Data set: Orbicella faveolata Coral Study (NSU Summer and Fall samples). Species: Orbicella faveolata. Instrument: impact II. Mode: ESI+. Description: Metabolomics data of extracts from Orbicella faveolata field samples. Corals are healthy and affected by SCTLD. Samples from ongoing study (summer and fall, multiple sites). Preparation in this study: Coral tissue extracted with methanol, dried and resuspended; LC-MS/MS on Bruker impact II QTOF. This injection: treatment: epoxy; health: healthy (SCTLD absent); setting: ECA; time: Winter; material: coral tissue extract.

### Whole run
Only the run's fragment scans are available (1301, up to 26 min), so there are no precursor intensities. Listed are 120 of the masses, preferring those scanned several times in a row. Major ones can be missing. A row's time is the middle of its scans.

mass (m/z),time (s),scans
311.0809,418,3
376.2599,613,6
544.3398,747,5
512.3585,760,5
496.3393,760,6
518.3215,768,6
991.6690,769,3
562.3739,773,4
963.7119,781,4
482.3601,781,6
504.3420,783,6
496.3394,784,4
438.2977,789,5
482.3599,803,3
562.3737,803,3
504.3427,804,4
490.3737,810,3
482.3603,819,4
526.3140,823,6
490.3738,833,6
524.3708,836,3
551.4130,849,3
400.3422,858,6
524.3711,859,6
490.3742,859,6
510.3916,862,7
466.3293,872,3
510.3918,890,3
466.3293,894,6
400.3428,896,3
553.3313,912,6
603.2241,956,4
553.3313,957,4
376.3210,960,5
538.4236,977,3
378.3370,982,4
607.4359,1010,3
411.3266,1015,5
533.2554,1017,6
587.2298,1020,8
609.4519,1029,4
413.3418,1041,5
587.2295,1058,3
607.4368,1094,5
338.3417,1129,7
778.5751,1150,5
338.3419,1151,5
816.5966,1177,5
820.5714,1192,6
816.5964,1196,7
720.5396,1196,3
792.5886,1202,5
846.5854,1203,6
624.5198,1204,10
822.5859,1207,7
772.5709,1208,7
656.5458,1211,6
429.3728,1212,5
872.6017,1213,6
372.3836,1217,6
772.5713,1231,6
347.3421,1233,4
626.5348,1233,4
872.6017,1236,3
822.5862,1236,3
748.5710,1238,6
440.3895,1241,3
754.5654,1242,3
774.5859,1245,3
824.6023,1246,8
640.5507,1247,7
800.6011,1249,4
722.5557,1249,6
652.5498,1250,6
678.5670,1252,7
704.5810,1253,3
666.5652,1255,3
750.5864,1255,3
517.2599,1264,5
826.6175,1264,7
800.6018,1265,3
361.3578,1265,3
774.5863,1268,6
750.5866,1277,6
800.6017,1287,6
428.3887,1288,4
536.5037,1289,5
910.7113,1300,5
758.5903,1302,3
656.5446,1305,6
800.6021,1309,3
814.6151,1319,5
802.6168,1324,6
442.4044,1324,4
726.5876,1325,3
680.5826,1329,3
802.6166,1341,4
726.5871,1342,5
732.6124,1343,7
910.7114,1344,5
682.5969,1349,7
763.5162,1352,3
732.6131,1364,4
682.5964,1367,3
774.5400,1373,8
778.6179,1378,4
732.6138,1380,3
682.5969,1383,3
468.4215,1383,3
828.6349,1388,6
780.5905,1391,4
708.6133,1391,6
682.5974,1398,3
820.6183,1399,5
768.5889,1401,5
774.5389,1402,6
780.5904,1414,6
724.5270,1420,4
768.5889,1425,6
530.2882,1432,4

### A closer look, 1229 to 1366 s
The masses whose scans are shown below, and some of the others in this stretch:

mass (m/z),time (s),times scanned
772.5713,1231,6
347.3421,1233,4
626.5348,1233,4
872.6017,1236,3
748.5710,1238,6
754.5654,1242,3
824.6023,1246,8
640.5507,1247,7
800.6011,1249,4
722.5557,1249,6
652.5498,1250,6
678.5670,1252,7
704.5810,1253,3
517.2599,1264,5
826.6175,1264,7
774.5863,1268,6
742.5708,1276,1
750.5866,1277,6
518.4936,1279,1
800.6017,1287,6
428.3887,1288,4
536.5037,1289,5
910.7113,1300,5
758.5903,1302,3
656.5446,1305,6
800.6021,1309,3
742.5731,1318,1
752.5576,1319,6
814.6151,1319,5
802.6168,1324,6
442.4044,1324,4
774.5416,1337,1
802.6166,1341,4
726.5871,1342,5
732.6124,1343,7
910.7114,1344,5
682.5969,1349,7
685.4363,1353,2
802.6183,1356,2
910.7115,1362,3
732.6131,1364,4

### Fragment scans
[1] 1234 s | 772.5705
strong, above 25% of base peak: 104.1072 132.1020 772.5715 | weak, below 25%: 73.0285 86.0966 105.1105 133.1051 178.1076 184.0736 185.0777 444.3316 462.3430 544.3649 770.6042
Lipid DGCC 36:6 (C46H77NO8, [M+H]+), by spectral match. Class: DGCC betaine lipid.
Peak assignments:
  104.1072 C5H14NO+
  132.1020 C6H14NO2+
  178.1076 C7H16NO4+
  544.3649 C32H50NO6+
  772.5715 C46H78NO8+ (precursor)

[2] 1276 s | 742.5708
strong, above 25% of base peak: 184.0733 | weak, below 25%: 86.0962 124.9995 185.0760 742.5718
C42H81NO7P+; most likely C42H80NO7P as [M+H]+. No structure assigned. (p = 0.94) Likely class: Glycerophospholipids.

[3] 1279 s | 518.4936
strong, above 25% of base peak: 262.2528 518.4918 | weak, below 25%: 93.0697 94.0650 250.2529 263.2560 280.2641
C34H64NO2+; most likely C34H65NO3 as [M+H-H2O]+. No structure assigned. (p = 0.99). Likely class: Sphingolipids.
Peak assignments:
  93.0697 C7H9+
  94.0650 C6H8N+
  250.2529 C17H32N+
  262.2528 C18H32N+
  280.2641 C18H34NO+
  518.4918 C34H64NO2+ (precursor)

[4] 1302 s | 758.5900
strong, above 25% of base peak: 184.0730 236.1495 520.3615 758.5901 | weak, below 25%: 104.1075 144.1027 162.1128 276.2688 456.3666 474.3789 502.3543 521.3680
Lipid: DGTS 36:5 (C46H79NO7, [M+H]+).
Peak assignments:
  144.1027 C7H14NO2+
  162.1128 C7H16NO3+
  236.1495 C10H22NO5+
  276.2688 C19H34N+
  456.3666 C26H50NO5+
  474.3789 C26H52NO6+
  502.3543 C30H48NO5+
  520.3615 C30H50NO6+
  521.3680 C30H51NO6+•
  758.5901 C46H80NO7+ (precursor)

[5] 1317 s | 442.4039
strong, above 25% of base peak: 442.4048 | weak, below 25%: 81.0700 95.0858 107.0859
Ion formula C30H52NO+; adduct and structure open. (p = 0.91).
Peak assignments:
  81.0700 C6H9+
  95.0858 C7H11+
  107.0859 C8H11+
  442.4048 C30H52NO+ (precursor)

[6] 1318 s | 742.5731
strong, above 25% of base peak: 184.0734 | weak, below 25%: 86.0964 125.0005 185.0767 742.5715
C42H81NO7P+; most likely C42H80NO7P as [M+H]+. No structure assigned. (p = 0.97). Likely class: Glycerophospholipids.
Peak assignments:
  86.0964 C5H12N+
  742.5715 C42H81NO7P+ (precursor)

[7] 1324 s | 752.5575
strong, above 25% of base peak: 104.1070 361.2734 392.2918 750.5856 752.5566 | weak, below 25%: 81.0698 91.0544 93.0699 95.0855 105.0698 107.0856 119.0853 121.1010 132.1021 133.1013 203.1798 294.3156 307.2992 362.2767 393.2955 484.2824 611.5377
[M+H]+ of PE O-38:5, C43H78NO7P. (p = 0.93).
Peak assignments:
  81.0698 C6H9+
  91.0544 C7H7+
  93.0699 C7H9+
  95.0855 C7H11+
  104.1070 C5H14NO+
  105.0698 C8H9+
  107.0856 C8H11+
  119.0853 C9H11+
  121.1010 C9H13+
  132.1021 C6H14NO2+
  133.1013 C10H13+
  203.1798 C15H23+
  294.3156 C20H40N+
  307.2992 C21H39O+
  361.2734 C23H37O3+
  392.2918 C20H43NO4P+
  484.2824 C25H43NO6P+
  611.5377 C41H71O3+
  752.5566 C43H79NO7P+ (precursor)

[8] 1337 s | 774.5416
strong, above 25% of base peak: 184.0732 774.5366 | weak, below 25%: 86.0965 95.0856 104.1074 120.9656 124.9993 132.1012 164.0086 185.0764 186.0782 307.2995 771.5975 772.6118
Ion formula C43H78NNaO7P+; adduct and structure open. (p = 0.95). Likely class: Glycerophospholipids. Another ion of the same compound would help confirm this.
Peak assignments:
  86.0965 C5H12N+
  104.1074 C5H14NO+
  164.0086 C2H8NNaO4P+
  307.2995 C21H39O+
  774.5366 C43H78NNaO7P+ (precursor)

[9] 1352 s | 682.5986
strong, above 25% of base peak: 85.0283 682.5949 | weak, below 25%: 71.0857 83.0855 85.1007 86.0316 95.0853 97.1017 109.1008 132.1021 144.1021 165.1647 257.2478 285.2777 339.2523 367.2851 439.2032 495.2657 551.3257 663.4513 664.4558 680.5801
Formula candidates: C41H80NO6+, score 0.76. If C41H80NO6+: peaks explained: 339.2523 C20H35O4+, 109.1008 C8H13+, 95.0853 C7H11+, 85.1007 C6H13+, 85.0283 C4H5O2+. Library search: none.

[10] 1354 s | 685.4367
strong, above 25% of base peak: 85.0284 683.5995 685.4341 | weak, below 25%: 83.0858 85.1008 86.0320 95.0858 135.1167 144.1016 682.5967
Ion formula probably C42H63NaO4P+. Another ion of the same compound would help confirm this.

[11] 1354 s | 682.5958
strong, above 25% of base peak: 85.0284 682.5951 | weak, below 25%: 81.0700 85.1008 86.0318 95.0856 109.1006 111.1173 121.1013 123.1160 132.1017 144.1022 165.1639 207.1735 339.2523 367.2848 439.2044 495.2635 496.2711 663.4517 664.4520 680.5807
Fragments with one fitting formula: 95.0856 C7H11+, 85.0284 C4H5O2+. Formula candidates: C41H80NO6+, score 0.49. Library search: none.

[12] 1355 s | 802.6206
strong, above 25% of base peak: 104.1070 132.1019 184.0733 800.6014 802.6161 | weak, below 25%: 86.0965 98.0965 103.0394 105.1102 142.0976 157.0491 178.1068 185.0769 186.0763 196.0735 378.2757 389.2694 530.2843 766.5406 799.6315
Fragments with one fitting formula: 104.1070 C5H14NO+, 103.0394 C4H7O3+, 86.0965 C5H12N+. No formula scored well. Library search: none.

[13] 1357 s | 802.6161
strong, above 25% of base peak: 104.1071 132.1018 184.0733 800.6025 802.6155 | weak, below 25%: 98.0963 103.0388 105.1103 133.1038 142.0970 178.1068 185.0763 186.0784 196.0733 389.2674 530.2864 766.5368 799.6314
Fragments with one fitting formula: 142.0970 C6H12N3O+, 104.1071 C5H14NO+, 103.0388 C4H7O3+. No formula scored well. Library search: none.

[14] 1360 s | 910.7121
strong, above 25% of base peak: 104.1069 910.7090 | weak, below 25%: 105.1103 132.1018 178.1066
Ion formula probably C56H96NO8+.
Peak assignments:
  104.1069 C5H14NO+
  132.1018 C6H14NO2+
  178.1066 C7H16NO4+
  910.7090 C56H96NO8+ (precursor)

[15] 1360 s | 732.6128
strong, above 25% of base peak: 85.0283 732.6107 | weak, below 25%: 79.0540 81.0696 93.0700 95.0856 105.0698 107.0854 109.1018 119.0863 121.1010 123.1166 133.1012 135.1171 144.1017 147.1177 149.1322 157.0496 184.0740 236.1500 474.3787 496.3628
Formula candidates: C45H82NO6+, score 0.64. If C45H82NO6+: peaks explained: 496.3628 C28H50NO6+, 474.3787 C26H52NO6+, 236.1500 C10H22NO5+, 157.0496 C7H9O4+, 149.1322 C11H17+, 147.1177 C11H15+, 135.1171 C10H15+, 133.1012 C10H13+, 123.1166 C9H15+, 121.1010 C9H13+, 119.0863 C9H11+, 109.1018 C8H13+, 107.0854 C8H11+, 105.0698 C8H9+, 95.0856 C7H11+, 93.0700 C7H9+, 85.0283 C4H5O2+, 81.0696 C6H9+, 79.0540 C6H7+. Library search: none.

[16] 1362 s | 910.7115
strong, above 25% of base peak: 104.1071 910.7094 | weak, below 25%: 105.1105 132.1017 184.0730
Ion formula probably C56H96NO8+.
Peak assignments:
  104.1071 C5H14NO+
  132.1017 C6H14NO2+
  910.7094 C56H96NO8+ (precursor)

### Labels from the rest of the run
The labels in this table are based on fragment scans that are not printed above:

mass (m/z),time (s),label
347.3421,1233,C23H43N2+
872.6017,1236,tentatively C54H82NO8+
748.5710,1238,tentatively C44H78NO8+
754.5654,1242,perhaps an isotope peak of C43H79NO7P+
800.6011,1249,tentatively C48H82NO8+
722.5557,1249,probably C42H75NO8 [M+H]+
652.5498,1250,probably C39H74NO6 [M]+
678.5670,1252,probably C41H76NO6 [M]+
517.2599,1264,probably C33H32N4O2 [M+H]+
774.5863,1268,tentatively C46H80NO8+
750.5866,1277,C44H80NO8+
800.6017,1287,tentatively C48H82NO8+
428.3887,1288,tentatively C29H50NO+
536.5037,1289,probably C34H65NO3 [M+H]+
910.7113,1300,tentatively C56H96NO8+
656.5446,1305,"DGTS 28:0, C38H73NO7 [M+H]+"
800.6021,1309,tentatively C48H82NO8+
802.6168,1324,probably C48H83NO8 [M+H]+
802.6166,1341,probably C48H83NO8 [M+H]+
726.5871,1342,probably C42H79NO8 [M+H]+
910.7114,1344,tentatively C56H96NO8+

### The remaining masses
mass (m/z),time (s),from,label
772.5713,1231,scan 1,"putatively DGCC 36:6, C46H77NO8 [M+H]+"
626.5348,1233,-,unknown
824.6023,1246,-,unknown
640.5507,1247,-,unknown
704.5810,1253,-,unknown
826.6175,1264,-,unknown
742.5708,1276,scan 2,probably C42H80NO7P [M+H]+
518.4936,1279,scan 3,probably C34H65NO3 [M+H-H2O]+
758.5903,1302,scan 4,"DGTS 36:5, C46H79NO7 [M+H]+"
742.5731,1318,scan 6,probably C42H80NO7P [M+H]+
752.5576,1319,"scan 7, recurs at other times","PE O-38:5, C43H78NO7P [M+H]+ (perhaps background, or a peak's tail)"
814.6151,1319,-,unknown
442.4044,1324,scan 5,C30H52NO+
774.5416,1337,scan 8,probably C43H78NNaO7P+
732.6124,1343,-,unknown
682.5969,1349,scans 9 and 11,unknown
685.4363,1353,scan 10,tentatively C42H63NaO4P+
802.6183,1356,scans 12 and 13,unknown
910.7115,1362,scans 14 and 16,tentatively C56H96NO8+
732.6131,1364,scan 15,unknown